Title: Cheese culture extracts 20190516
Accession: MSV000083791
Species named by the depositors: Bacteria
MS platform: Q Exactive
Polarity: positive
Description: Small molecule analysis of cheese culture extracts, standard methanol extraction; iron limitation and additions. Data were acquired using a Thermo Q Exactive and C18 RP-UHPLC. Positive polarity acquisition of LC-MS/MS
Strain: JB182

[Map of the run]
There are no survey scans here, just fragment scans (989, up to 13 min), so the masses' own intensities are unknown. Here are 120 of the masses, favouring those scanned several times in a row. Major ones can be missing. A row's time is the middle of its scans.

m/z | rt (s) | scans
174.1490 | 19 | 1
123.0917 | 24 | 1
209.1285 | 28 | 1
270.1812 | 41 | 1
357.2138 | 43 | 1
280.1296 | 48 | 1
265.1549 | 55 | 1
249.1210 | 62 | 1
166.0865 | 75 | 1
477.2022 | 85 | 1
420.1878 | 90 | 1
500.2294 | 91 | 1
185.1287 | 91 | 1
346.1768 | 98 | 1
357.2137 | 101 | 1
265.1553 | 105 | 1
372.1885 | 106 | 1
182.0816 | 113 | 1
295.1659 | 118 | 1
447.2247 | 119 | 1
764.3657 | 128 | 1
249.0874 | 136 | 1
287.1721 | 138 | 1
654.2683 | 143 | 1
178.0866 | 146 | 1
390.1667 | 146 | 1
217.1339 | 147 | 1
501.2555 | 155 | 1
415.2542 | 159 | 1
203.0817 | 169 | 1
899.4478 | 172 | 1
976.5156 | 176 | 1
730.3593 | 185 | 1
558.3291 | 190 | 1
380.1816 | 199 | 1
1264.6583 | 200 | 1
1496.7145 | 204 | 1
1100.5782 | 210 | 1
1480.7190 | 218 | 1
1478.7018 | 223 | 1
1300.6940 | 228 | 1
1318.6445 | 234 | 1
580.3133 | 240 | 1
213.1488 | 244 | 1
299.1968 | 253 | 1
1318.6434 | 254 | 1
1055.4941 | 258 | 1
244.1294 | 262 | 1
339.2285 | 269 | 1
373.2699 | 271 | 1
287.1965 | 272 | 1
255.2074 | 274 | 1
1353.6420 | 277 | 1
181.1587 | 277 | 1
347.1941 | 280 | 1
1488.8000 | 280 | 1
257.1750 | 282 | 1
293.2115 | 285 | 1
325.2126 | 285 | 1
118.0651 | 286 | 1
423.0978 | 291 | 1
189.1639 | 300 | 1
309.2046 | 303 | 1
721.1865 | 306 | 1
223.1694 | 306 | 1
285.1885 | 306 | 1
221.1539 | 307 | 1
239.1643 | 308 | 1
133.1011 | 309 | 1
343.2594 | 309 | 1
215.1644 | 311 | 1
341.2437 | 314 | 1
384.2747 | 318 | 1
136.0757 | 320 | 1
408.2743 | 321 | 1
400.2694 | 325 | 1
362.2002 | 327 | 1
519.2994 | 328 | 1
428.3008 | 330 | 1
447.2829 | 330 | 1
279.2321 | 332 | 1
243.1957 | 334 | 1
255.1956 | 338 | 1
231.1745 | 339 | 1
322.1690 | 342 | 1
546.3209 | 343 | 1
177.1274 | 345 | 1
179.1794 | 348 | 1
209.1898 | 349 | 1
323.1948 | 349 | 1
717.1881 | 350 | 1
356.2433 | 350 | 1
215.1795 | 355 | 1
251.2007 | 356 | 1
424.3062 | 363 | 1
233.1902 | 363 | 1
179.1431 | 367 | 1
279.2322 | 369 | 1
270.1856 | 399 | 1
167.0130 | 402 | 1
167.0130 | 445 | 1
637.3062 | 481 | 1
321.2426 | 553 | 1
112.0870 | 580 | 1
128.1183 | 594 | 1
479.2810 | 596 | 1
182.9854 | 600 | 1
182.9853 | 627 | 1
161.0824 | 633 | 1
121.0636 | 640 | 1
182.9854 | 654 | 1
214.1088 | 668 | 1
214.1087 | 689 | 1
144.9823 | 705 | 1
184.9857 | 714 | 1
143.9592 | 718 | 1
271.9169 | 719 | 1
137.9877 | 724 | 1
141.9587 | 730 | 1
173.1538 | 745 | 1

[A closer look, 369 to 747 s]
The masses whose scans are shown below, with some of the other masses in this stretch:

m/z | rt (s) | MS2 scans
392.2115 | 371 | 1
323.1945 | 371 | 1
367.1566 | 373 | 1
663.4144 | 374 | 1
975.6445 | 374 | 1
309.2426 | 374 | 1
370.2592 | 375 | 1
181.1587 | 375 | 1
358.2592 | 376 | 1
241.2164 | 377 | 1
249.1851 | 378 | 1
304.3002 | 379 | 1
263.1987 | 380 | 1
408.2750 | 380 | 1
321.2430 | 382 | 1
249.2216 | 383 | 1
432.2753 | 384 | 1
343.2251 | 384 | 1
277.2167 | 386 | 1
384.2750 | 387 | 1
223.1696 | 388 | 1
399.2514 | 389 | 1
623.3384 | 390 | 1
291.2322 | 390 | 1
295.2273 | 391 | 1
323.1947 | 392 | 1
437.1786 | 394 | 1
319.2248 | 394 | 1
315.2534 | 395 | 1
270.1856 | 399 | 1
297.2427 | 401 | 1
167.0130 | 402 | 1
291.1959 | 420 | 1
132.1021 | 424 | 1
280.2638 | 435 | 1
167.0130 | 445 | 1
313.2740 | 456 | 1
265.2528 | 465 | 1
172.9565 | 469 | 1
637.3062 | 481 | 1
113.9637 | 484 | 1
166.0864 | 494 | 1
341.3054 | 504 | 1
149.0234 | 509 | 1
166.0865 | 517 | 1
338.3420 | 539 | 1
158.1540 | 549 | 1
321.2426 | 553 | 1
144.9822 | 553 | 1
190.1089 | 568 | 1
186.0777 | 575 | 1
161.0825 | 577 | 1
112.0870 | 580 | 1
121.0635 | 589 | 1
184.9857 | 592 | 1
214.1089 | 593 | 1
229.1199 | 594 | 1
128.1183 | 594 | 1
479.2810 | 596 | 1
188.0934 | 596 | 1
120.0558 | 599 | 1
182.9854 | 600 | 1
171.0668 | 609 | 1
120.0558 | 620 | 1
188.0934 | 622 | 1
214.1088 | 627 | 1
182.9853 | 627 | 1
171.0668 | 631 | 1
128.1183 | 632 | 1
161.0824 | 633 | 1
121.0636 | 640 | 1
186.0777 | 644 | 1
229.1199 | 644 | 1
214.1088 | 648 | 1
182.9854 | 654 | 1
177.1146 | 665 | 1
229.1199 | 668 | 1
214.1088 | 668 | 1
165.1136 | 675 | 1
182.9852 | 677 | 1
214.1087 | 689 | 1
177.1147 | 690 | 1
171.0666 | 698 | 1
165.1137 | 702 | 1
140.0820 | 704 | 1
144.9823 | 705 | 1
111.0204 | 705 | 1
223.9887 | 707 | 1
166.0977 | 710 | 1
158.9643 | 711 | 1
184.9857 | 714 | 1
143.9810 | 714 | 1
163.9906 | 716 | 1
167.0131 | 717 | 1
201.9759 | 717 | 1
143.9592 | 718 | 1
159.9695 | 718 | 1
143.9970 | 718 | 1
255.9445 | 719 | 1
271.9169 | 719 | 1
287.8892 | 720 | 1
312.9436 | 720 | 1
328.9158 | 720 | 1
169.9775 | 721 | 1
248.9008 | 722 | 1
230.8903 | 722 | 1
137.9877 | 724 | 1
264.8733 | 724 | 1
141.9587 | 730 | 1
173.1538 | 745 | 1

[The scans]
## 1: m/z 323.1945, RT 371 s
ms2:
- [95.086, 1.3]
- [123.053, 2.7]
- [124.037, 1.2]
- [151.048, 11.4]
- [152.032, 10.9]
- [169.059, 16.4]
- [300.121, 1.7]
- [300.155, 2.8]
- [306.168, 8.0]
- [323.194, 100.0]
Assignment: Level 3: related to the [M+Na]+ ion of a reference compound, CCCC(=O)NC(CCC(N)=O)C(=O)O, with +C6H12 (+84.0939 Da). Formula C15H28N2O4, [M+Na]+. The link is tentative.
Peak formulas, by exact mass: 123.053 C4H8N2NaO+; 124.037 C4H7NNaO2+; 151.048 C5H8N2NaO2+; 152.032 C5H7NNaO3+; 169.059 C5H10N2NaO3+; 306.168 C15H25NNaO4+; 323.194 precursor

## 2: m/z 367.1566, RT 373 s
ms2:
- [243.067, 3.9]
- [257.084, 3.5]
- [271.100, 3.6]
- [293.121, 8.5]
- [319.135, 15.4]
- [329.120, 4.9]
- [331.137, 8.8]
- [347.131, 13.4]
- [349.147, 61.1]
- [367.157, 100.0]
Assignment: Ranked ion formulas (unconfirmed): C20H20FN4O2+, score 0.77. The first would be C20H19FN4O2 as [M+H]+. Assuming C20H20FN4O2+: fragment formulas: 349.147 C20H18FN4O+, 319.135 C19H16FN4+, 271.100 C14H12FN4O+, 257.084 C13H10FN4O+, 243.067 C12H8FN4O+. Precursor loses H2O to 349.147.

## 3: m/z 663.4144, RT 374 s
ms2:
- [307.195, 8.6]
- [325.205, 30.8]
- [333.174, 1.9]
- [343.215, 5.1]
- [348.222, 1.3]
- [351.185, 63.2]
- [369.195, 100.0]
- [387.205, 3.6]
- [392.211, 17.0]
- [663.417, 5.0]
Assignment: Ranked ion formulas (unconfirmed): C36H60N2O7P+, score 0.10.

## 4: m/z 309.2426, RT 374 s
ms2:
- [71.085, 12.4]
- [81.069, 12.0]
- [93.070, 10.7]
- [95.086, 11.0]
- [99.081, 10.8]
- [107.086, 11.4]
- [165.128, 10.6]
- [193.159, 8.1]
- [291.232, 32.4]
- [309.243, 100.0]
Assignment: Ion C19H33O3+, likely [M+H]+ of C19H32O3; structure open. Confidence 0.76.
Peak formulas, by exact mass: 71.085 C5H11+; 81.069 C6H9+; 93.070 C7H9+; 95.086 C7H11+; 99.081 C6H11O+; 107.086 C8H11+; 165.128 C11H17O+; 193.159 C13H21O+; 291.232 C19H31O2+; 309.243 precursor

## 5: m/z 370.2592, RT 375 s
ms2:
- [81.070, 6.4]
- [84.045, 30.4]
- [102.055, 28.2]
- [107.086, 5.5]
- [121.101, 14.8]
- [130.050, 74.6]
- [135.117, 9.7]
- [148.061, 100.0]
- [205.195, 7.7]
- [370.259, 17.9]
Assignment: Ion C20H36NO5+, likely [M+H]+ of C20H35NO5; structure open. Confidence 0.96. Class: Carboxylic acids and derivatives.
Peak formulas, by exact mass: 81.070 C6H9+; 84.045 C4H6NO+; 102.055 C4H8NO2+; 107.086 C8H11+; 121.101 C9H13+; 130.050 C5H8NO3+; 135.117 C10H15+; 148.061 C5H10NO4+; 205.195 C15H25+; 370.259 precursor

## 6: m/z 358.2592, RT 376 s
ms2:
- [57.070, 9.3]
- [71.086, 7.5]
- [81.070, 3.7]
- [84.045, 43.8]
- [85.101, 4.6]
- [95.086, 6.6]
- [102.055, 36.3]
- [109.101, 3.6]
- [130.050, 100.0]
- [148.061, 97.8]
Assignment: C19H35NO5, [M+H]+, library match (level 2). SMILES CCCCCCCCCCCCCC(=O)NC(CCC(=O)O)C(=O)O Branching and double-bond position are not determined by this spectrum.
Peak formulas, by exact mass: 81.070 C6H9+; 84.045 C4H6NO+; 85.101 C6H13+; 95.086 C7H11+; 102.055 C4H8NO2+; 109.101 C8H13+; 130.050 C5H8NO3+; 148.061 C5H10NO4+

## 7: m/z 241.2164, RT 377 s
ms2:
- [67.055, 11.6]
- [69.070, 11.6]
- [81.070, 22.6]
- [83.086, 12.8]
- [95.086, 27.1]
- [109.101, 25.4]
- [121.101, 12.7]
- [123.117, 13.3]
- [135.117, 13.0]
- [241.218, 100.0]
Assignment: Ion formula C15H29O2+; adduct and structure open. Confidence 0.99.
Peak formulas, by exact mass: 67.055 C5H7+; 69.070 C5H9+; 81.070 C6H9+; 83.086 C6H11+; 95.086 C7H11+; 109.101 C8H13+; 121.101 C9H13+; 123.117 C9H15+; 241.218 precursor

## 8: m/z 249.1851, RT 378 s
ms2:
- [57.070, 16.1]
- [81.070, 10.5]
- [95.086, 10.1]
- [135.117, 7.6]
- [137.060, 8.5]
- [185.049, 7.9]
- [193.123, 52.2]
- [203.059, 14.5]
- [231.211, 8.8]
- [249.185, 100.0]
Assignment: Tentatively 3',5'-Bis(tert-butyl)-4'-hydroxyacetophenone, CC(=O)c1cc(C(C)(C)C)c(O)c(C(C)(C)C)c1 (C16H24O2, [M+H]+). Confidence 0.61.
Possible structures for C16H24O2 [M+H]+ (probability): 3',5'-Bis(tert-butyl)-4'-hydroxyacetophenone, CC(=O)c1cc(C(C)(C)C)c(O)c(C(C)(C)C)c1 61%; something else 39%
Peak formulas, by exact mass: 57.070 C4H9+; 81.070 C6H9+; 95.086 C7H11+; 135.117 C10H15+; 137.060 C8H9O2+; 193.123 C12H17O2+; 249.185 precursor

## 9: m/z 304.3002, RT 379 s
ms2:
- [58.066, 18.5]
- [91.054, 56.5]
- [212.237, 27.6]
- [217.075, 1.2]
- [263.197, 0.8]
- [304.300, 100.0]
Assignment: [M]+ of C21H38N: Benzododecinium, CCCCCCCCCCCC[N+](C)(C)Cc1ccccc1, or an isomer much like it. Confidence 0.97.
Peak formulas, by exact mass: 58.066 C3H8N+; 91.054 C7H7+; 212.237 C14H30N+; 304.300 precursor

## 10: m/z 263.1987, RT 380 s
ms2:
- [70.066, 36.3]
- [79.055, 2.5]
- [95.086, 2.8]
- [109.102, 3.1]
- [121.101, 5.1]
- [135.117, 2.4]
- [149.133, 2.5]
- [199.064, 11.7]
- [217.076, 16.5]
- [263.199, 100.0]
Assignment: Fragments with one fitting formula: 135.117 C10H15+, 121.101 C9H13+, 109.102 C8H13+, 95.086 C7H11+, 70.066 C4H8N+.

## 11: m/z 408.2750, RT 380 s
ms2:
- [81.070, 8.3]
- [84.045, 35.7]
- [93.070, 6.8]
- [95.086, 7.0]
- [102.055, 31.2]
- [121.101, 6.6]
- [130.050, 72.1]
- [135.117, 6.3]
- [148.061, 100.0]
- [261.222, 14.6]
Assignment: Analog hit: FA 19:2 amide of glutamic acid | [M+H]+ | delta -16.0313 | -CH4. That gives C23H37NO5 ([M+H]+).
Peak formulas, by exact mass: 81.070 C6H9+; 84.045 C4H6NO+; 93.070 C7H9+; 95.086 C7H11+; 102.055 C4H8NO2+; 121.101 C9H13+; 130.050 C5H8NO3+; 135.117 C10H15+; 148.061 C5H10NO4+; 261.222 C18H29O+

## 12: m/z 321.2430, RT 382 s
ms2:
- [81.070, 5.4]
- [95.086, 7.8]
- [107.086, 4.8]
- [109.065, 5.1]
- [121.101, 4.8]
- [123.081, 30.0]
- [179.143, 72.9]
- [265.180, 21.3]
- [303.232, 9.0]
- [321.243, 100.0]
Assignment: Tentatively the lipid FA 20:4;O (C20H32O3, [M+H]+). Confidence 0.53.
Peak formulas, by exact mass: 81.070 C6H9+; 95.086 C7H11+; 107.086 C8H11+; 109.065 C7H9O+; 121.101 C9H13+; 123.081 C8H11O+; 179.143 C12H19O+; 265.180 C16H25O3+; 303.232 C20H31O2+; 321.243 precursor

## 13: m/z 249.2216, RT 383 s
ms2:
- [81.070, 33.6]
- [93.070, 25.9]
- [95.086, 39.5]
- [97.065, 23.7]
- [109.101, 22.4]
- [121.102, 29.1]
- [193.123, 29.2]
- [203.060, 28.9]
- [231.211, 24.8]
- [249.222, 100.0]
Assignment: Ion formula C17H29O+; adduct and structure open. Confidence 1.00.
Peak formulas, by exact mass: 81.070 C6H9+; 93.070 C7H9+; 95.086 C7H11+; 97.065 C6H9O+; 109.101 C8H13+; 121.102 C9H13+; 231.211 C17H27+; 249.222 precursor

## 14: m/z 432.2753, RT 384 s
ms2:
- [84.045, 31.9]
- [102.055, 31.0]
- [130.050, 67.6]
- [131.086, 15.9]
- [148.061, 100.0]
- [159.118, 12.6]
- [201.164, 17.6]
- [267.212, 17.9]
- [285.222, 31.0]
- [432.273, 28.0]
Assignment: Likely the lipid FA 20:5 amide of glutamic acid (C25H37NO5, [M+H]+). Confidence 0.71.
Peak formulas, by exact mass: 84.045 C4H6NO+; 102.055 C4H8NO2+; 130.050 C5H8NO3+; 131.086 C10H11+; 148.061 C5H10NO4+; 159.118 C12H15+; 201.164 C15H21+; 267.212 C20H27+; 285.222 C20H29O+; 432.273 precursor

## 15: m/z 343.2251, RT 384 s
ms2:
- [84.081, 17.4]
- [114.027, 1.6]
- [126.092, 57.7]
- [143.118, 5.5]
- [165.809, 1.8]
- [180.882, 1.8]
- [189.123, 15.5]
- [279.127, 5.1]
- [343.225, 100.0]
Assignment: Comes out with scan 12, and the two masses fit one molecule, C20H32O3, as [M+H]+ there and [M+Na]+ here. From this scan alone: Fragments with one fitting formula: 143.118 C7H15N2O+, 126.092 C7H12NO+, 84.081 C5H10N+.

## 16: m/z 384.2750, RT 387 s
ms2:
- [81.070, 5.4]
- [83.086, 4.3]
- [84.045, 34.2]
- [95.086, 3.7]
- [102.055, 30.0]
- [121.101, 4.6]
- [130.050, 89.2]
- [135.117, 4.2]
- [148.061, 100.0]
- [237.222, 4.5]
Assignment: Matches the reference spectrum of FA 16:1 amide of glutamic acid: C21H37NO5, ion [M+H]+.
Peak formulas, by exact mass: 81.070 C6H9+; 83.086 C6H11+; 84.045 C4H6NO+; 95.086 C7H11+; 102.055 C4H8NO2+; 121.101 C9H13+; 130.050 C5H8NO3+; 135.117 C10H15+; 148.061 C5H10NO4+; 237.222 C16H29O+

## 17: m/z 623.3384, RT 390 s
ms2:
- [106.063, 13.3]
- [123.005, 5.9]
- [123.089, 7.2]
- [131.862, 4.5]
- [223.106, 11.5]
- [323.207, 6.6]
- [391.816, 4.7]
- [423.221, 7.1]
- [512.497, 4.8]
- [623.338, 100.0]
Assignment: Tentatively deferrioxamine E, O=C1CCC(O)=NCCCCCN(O)C(=O)CCC(O)=NCCCCCN(O)C(=O)CCC(O)=NCCCCCN1O (C27H48N6O9, [M+Na]+). Confidence 0.64. Class: Macrolactams.
Possible structures for C27H48N6O9 [M+Na]+ (probability): deferrioxamine E, O=C1CCC(O)=NCCCCCN(O)C(=O)CCC(O)=NCCCCCN(O)C(=O)CCC(O)=NCCCCCN1O 64%; something else 36%
Peak formulas, by exact mass: 106.063 C5H9NNa+; 123.005 C4H4NaO3+; 123.089 C5H12N2Na+; 223.106 C9H16N2NaO3+; 623.338 precursor

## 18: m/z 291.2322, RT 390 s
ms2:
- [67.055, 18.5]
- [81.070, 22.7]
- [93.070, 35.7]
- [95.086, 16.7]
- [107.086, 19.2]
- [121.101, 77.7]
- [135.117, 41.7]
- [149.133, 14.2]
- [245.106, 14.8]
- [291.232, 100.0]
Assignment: Ion formula C19H31O2+; adduct and structure open. Confidence 1.00. Class: Fatty Acyls.
Peak formulas, by exact mass: 67.055 C5H7+; 81.070 C6H9+; 93.070 C7H9+; 95.086 C7H11+; 107.086 C8H11+; 121.101 C9H13+; 135.117 C10H15+; 149.133 C11H17+; 291.232 precursor

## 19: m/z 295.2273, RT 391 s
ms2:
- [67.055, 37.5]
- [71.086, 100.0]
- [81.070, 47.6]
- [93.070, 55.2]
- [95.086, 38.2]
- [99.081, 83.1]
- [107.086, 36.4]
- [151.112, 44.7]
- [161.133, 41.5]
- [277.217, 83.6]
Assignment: Ion C18H31O3+, likely [M+H]+ of C18H30O3; structure open. Confidence 0.96.
Peak formulas, by exact mass: 67.055 C5H7+; 71.086 C5H11+; 81.070 C6H9+; 93.070 C7H9+; 95.086 C7H11+; 99.081 C6H11O+; 107.086 C8H11+; 151.112 C10H15O+; 161.133 C12H17+; 277.217 C18H29O2+

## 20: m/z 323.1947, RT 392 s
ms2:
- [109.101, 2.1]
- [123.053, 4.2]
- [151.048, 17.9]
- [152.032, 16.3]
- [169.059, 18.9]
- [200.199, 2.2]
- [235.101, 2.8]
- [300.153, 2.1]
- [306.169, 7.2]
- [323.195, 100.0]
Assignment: Ion C15H28N2NaO4+, likely [M+Na]+ of C15H28N2O4; structure open. Confidence 0.97.
Peak formulas, by exact mass: 109.101 C8H13+; 123.053 C4H8N2NaO+; 151.048 C5H8N2NaO2+; 152.032 C5H7NNaO3+; 169.059 C5H10N2NaO3+; 306.169 C15H25NNaO4+; 323.195 precursor

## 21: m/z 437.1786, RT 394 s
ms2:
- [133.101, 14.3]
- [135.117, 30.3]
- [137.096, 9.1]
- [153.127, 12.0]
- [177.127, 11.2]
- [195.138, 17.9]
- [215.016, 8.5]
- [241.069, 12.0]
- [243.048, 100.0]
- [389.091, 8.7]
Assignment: Ranked ion formulas (unconfirmed): C20H30NaO9+, score 0.10. Fragments with one fitting formula: 153.127 C10H17O+, 137.096 C9H13O+, 135.117 C10H15+, 133.101 C10H13+.

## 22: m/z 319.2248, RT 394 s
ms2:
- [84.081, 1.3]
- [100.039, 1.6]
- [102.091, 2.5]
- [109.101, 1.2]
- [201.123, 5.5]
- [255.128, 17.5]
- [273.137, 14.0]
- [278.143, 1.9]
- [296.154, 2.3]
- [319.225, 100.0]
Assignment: Ion formula C18H32NaO3+; adduct and structure open. Another ion of the same compound would help confirm this.

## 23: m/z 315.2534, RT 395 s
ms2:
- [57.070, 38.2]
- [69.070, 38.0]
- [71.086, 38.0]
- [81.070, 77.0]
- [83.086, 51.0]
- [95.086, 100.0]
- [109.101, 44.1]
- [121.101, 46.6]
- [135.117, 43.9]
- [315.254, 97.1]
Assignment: [M+H]+ of C18H34O4; a weak lead is Octadecanedioic acid, O=C(O)CCCCCCCCCCCCCCCCC(=O)O or something close to it. Confidence 0.60.
Peak formulas, by exact mass: 57.070 C4H9+; 69.070 C5H9+; 71.086 C5H11+; 81.070 C6H9+; 83.086 C6H11+; 95.086 C7H11+; 109.101 C8H13+; 121.101 C9H13+; 135.117 C10H15+; 315.254 precursor

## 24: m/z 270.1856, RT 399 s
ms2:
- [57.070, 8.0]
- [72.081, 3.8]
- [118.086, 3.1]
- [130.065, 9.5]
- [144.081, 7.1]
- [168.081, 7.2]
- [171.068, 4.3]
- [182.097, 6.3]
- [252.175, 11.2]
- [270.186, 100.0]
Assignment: Ion C18H24NO+, likely [M+H]+ of C18H23NO; structure open. Confidence 0.82.
Possible structures for C18H23NO [M+H]+ (probability): CCCCCCCC(=O)C=Cc1c[nH]c2ccccc12 (in silico) 7%; CCCCCCCC(=O)C=Cc1ccc2[nH]ccc2c1 (in silico) 5%; CCCCCCCC(C=O)=Cc1c[nH]c2ccccc12 (in silico) 3%; something else 85%
Peak formulas, by exact mass: 57.070 C4H9+; 72.081 C4H10N+; 130.065 C9H8N+; 144.081 C10H10N+; 168.081 C12H10N+; 171.068 C11H9NO+•; 182.097 C13H12N+; 252.175 C18H22N+; 270.186 precursor

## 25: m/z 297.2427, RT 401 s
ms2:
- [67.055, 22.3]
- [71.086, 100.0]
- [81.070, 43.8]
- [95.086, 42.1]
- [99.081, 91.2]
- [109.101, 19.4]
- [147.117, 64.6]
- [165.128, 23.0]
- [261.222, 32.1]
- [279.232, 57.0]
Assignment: Ion formula C18H33O3+; adduct and structure open. Confidence 1.00.
Peak formulas, by exact mass: 67.055 C5H7+; 71.086 C5H11+; 81.070 C6H9+; 95.086 C7H11+; 99.081 C6H11O+; 109.101 C8H13+; 147.117 C11H15+; 165.128 C11H17O+; 261.222 C18H29O+; 279.232 C18H31O2+

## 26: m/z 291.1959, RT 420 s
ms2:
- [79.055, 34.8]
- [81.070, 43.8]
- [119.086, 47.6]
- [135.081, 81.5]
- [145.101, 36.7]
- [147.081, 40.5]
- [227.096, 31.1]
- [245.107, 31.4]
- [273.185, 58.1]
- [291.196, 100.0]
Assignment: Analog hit: FA 18:2;O3 | [M+H-2H2O]+ | delta -2.0157 | -H2. Ion formula C18H27O3+. Treat the relationship as a lead only.
Peak formulas, by exact mass: 79.055 C6H7+; 81.070 C6H9+; 119.086 C9H11+; 135.081 C9H11O+; 145.101 C11H13+; 147.081 C10H11O+; 273.185 C18H25O2+; 291.196 precursor

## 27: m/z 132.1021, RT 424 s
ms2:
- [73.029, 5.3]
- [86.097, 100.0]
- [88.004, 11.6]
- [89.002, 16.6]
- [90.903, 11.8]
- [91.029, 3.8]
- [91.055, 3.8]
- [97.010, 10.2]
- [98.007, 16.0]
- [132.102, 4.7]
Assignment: Ion C6H14NO2+, likely [M+H]+ of C6H13NO2; structure open. Confidence 0.97.
Possible structures for C6H13NO2 [M+H]+ (probability): Leucine, CC(C)CC(N)C(=O)O 11%; Isoleucine, CCC(C)C(N)C(=O)O 6%; Norleucine, CCCCC(N)C(=O)O 4%; something else 79%
Peak formulas, by exact mass: 73.029 C3H5O2+; 86.097 C5H12N+; 132.102 precursor

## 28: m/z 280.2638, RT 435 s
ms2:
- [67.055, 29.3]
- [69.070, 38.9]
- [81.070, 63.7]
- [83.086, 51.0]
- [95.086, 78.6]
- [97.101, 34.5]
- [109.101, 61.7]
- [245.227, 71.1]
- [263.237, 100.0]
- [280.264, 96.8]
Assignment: Tentatively the lipid FA 18:2 amide (C18H33NO, [M+H]+). Confidence 0.59.
Peak formulas, by exact mass: 67.055 C5H7+; 69.070 C5H9+; 81.070 C6H9+; 83.086 C6H11+; 95.086 C7H11+; 97.101 C7H13+; 109.101 C8H13+; 245.227 C18H29+; 263.237 C18H31O+; 280.264 precursor

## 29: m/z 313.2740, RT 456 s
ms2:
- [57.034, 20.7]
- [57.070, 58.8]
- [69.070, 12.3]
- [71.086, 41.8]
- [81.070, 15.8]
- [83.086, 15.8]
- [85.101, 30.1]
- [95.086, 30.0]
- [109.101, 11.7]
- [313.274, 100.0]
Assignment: Ion formula C19H37O3+; adduct and structure open. Confidence 1.00. Class: Glycerolipids.
Peak formulas, by exact mass: 57.034 C3H5O+; 57.070 C4H9+; 69.070 C5H9+; 71.086 C5H11+; 81.070 C6H9+; 83.086 C6H11+; 85.101 C6H13+; 95.086 C7H11+; 109.101 C8H13+; 313.274 precursor

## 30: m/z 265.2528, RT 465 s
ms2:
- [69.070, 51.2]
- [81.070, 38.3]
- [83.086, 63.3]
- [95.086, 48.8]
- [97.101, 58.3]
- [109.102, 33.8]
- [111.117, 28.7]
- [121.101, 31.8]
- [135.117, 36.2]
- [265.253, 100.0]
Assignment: Ion formula C18H33O+; adduct and structure open. Confidence 1.00. Class: Fatty Acyls.
Peak formulas, by exact mass: 69.070 C5H9+; 81.070 C6H9+; 83.086 C6H11+; 95.086 C7H11+; 97.101 C7H13+; 109.102 C8H13+; 111.117 C8H15+; 121.101 C9H13+; 135.117 C10H15+; 265.253 precursor

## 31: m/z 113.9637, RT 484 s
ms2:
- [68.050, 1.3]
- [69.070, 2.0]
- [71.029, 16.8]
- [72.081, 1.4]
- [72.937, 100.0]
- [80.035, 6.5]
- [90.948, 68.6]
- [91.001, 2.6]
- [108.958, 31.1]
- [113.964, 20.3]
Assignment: Probably not a sample metabolite as such: iron adduct ion, FeC2H4NO+. Confidence 0.97.

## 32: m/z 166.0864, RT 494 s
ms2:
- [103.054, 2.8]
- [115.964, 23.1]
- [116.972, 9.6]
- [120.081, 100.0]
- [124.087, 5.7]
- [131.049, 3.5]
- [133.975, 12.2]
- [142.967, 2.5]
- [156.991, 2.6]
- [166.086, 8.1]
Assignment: Ion formula C9H12NO2+; adduct and structure open. Confidence 1.00.
Possible structures for C9H11NO2 [M+H]+ (probability): Phenylalanine, NC(Cc1ccccc1)C(=O)O 17%; 3-(hydroxymethyl)-6,7-dihydro-5H-indolizin-8-one, O=C1CCCn2c(CO)ccc21 3%; something else 80%
Peak formulas, by exact mass: 120.081 C8H10N+; 166.086 precursor

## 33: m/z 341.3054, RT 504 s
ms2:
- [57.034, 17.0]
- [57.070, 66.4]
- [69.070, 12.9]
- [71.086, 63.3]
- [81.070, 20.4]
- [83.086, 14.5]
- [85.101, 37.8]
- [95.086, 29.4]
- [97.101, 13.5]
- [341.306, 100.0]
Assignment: Ion formula C21H41O3+; adduct and structure open. Confidence 1.00. Class: Glycerolipids.
Peak formulas, by exact mass: 57.034 C3H5O+; 57.070 C4H9+; 69.070 C5H9+; 71.086 C5H11+; 81.070 C6H9+; 83.086 C6H11+; 85.101 C6H13+; 95.086 C7H11+; 97.101 C7H13+; 341.306 precursor

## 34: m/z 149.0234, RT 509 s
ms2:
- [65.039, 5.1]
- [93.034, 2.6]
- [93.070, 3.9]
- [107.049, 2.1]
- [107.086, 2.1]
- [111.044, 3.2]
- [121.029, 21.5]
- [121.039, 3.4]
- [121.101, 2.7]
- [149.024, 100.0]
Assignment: Ion formula C8H5O3+; adduct and structure open. Confidence 1.00.
Peak formulas, by exact mass: 65.039 C5H5+; 93.034 C6H5O+; 121.029 C7H5O2+; 149.024 precursor

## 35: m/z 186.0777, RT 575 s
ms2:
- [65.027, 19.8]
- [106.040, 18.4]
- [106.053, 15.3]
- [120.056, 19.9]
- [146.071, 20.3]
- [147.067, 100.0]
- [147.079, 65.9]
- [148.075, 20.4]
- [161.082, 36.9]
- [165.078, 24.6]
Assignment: Fragments with one fitting formula: 106.040 C5H4N3+.

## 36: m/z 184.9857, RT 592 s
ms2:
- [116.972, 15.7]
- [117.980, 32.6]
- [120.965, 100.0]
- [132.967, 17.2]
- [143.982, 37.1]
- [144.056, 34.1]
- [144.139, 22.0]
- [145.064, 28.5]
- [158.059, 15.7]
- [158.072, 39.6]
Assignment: Likely inorganic or metal-containing ion. Confidence 0.80.

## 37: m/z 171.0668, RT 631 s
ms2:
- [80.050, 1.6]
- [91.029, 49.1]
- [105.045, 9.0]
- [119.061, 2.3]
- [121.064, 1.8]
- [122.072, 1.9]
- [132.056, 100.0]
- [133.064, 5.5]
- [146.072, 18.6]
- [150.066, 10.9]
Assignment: Tentative composition C9H7N4+. Another ion of the same compound would help confirm this. Confidence 0.76.
Peak formulas, by exact mass: 91.029 C5H3N2+; 105.045 C6H5N2+; 132.056 C7H6N3+

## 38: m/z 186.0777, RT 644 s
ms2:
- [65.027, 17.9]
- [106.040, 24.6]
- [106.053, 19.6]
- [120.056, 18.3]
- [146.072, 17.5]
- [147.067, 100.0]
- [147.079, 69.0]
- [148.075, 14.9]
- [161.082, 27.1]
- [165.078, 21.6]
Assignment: Ion formula C9H8N5+; adduct and structure open. This scan alone may not settle the call. Confidence 0.92.
Possible structures for C9H7N5 [M+H]+ (probability): CC1=NC2=CC=CC3=NC=NC(=N1)N23 21%; something else 79%
Peak formulas, by exact mass: 65.027 C4H3N+•; 106.040 C5H4N3+; 106.053 C6H6N2+•; 120.056 C6H6N3+; 146.072 C8H8N3+; 147.067 C7H7N4+

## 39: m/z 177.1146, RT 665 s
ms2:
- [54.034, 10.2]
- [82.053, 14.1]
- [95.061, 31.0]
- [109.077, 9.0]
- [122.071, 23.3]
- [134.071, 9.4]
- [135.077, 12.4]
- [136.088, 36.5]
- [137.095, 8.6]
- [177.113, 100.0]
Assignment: Fragments with one fitting formula: 136.088 C7H10N3+, 134.071 C7H8N3+, 122.071 C6H8N3+, 95.061 C5H7N2+, 54.034 C3H4N+.

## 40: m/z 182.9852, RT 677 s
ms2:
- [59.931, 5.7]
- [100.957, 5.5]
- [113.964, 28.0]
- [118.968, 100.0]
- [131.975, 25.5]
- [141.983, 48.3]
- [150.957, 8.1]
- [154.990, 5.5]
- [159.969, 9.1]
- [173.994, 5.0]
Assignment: Likely inorganic or metal-containing ion. Confidence 0.80.

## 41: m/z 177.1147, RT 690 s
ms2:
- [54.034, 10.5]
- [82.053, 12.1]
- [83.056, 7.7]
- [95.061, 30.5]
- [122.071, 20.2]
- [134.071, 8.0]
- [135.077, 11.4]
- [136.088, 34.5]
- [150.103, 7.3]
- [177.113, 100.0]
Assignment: Precursor loses HCN to 150.103. Fragments with one fitting formula: 150.103 C8H12N3+, 136.088 C7H10N3+, 134.071 C7H8N3+, 122.071 C6H8N3+, 95.061 C5H7N2+.

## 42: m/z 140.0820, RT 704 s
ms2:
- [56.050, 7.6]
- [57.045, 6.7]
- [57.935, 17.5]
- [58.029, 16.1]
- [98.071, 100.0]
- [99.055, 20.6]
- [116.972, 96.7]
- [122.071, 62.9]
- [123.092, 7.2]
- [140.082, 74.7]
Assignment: Ion C6H10N3O+, likely [M+H]+ of C6H9N3O; structure open. Confidence 0.84.
Peak formulas, by exact mass: 56.050 C3H6N+; 57.045 C2H5N2+; 58.029 C2H4NO+; 98.071 C4H8N3+; 99.055 C4H7N2O+; 122.071 C6H8N3+; 140.082 precursor

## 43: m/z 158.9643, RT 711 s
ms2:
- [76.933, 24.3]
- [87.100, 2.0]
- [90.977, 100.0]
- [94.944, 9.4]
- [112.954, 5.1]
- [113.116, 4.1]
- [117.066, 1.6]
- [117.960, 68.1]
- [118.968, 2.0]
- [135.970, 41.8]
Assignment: Likely salt cluster ion. Confidence 0.80.

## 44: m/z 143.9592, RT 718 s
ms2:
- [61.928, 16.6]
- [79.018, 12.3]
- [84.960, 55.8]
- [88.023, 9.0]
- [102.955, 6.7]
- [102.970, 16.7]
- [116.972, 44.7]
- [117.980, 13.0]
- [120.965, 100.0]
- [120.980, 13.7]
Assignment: Likely inorganic or metal-containing ion. Confidence 0.80.

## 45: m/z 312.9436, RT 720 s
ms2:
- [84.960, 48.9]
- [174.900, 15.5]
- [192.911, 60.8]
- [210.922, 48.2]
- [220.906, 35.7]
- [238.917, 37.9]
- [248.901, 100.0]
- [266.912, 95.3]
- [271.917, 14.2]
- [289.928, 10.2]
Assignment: Likely inorganic or metal-containing ion. Confidence 0.80.

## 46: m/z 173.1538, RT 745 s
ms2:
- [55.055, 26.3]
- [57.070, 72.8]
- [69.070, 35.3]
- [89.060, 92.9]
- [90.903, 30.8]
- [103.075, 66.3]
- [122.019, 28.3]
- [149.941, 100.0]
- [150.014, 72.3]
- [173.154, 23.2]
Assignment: Ion formula C10H21O2+; adduct and structure open. Confidence 1.00. Class: Fatty Acyls.
Peak formulas, by exact mass: 55.055 C4H7+; 57.070 C4H9+; 69.070 C5H9+; 103.075 C5H11O2+; 173.154 precursor

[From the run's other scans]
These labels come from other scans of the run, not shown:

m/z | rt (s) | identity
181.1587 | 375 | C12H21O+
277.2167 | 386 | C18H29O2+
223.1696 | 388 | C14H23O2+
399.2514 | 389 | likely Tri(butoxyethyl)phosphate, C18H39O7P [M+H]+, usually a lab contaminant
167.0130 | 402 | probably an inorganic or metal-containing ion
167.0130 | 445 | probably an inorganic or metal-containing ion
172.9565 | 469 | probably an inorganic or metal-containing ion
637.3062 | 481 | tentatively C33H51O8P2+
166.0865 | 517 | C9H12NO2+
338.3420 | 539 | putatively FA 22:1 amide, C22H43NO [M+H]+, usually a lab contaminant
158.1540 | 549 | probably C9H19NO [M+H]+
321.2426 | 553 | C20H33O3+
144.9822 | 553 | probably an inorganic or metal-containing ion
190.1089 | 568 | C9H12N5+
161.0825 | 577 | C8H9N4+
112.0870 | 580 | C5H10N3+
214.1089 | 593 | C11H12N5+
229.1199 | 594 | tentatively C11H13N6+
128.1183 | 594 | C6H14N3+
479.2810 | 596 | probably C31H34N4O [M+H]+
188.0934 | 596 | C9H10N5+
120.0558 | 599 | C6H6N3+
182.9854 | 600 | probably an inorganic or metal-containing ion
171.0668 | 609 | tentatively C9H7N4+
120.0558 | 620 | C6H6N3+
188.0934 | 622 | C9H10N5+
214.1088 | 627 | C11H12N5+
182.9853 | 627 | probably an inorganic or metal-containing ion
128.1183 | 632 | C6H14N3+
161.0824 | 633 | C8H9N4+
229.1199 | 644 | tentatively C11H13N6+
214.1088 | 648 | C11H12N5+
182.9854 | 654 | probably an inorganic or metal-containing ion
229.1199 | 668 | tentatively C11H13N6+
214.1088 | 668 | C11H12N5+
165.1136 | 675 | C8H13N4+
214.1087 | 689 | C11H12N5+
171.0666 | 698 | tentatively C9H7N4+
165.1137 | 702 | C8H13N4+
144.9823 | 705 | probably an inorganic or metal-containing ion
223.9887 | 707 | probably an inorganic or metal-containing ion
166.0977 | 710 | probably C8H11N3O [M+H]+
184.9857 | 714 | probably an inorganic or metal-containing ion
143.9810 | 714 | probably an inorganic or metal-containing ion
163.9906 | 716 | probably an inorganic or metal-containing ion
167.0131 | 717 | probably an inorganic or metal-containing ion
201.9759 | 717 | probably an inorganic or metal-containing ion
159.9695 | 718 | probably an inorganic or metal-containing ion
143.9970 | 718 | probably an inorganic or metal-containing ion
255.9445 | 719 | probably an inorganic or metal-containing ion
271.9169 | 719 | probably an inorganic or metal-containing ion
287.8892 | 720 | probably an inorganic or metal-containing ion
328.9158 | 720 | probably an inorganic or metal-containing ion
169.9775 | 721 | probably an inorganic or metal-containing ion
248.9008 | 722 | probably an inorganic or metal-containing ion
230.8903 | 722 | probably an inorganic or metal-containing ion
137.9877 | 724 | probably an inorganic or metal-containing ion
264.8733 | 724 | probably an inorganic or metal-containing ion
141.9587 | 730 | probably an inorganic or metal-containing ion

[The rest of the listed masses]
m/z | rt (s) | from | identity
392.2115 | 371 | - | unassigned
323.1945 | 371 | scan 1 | probably C15H28N2O4 [M+Na]+
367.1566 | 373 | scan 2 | unassigned
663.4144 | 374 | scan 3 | unassigned
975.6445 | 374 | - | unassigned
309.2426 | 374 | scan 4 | probably C19H32O3 [M+H]+
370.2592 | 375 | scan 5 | probably C20H35NO5 [M+H]+
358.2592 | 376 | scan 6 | putatively CCCCCCCCCCCCCC(=O)NC(CCC(=O)O)C(=O)O or an isomer, C19H35NO5 [M+H]+
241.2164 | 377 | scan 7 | C15H29O2+
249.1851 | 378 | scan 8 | tentatively 3',5'-Bis(tert-butyl)-4'-hydroxyacetophenone, C16H24O2 [M+H]+, usually a lab contaminant
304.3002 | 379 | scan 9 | Benzododecinium or an isomer, C21H38N [M]+, usually a lab contaminant
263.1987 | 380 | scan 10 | unassigned
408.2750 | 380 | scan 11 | probably C23H37NO5 [M+H]+
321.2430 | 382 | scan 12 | tentatively FA 20:4;O, C20H32O3 [M+H]+
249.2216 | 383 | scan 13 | C17H29O+
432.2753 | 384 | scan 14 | likely FA 20:5 amide of glutamic acid, C25H37NO5 [M+H]+
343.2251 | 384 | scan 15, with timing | probably [M+Na]+ of the molecule that gives 321.2430 (tentatively FA 20:4;O)
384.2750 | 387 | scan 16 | putatively FA 16:1 amide of glutamic acid, C21H37NO5 [M+H]+
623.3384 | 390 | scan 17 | tentatively deferrioxamine E, C27H48N6O9 [M+Na]+
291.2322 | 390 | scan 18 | C19H31O2+
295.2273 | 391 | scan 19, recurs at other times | probably C18H30O3 [M+H]+ (perhaps background, or a peak's tail)
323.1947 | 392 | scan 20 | probably C15H28N2O4 [M+Na]+
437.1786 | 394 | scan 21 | unassigned
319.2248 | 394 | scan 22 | probably C18H32NaO3+
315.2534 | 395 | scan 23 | tentatively Octadecanedioic acid or an isomer, C18H34O4 [M+H]+
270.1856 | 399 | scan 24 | probably C18H23NO [M+H]+
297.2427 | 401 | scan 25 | C18H33O3+
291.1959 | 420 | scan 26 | C18H27O3+
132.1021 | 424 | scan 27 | probably C6H13NO2 [M+H]+
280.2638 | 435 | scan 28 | tentatively FA 18:2 amide, C18H33NO [M+H]+
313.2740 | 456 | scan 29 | C19H37O3+
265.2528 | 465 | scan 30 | C18H33O+
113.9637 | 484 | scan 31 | probably an iron adduct ion
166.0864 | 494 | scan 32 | C9H12NO2+
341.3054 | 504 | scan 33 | C21H41O3+
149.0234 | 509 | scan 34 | C8H5O3+
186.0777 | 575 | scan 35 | unassigned
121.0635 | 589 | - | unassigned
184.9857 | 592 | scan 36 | probably an inorganic or metal-containing ion
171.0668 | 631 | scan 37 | tentatively C9H7N4+
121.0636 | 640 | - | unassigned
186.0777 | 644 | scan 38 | probably C9H8N5+
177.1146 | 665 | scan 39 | unassigned
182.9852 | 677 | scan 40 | probably an inorganic or metal-containing ion
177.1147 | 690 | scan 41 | unassigned
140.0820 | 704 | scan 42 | probably C6H9N3O [M+H]+
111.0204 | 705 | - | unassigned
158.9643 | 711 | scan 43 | probably a salt cluster ion
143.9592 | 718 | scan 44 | probably an inorganic or metal-containing ion
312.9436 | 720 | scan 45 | probably an inorganic or metal-containing ion
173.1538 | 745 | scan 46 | C10H21O2+

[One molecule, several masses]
- At 382 s, 2 masses probably come from one molecule, tentatively FA 20:4;O (C20H32O3): 321.2430 [M+H]+ and 343.2251 [M+Na]+.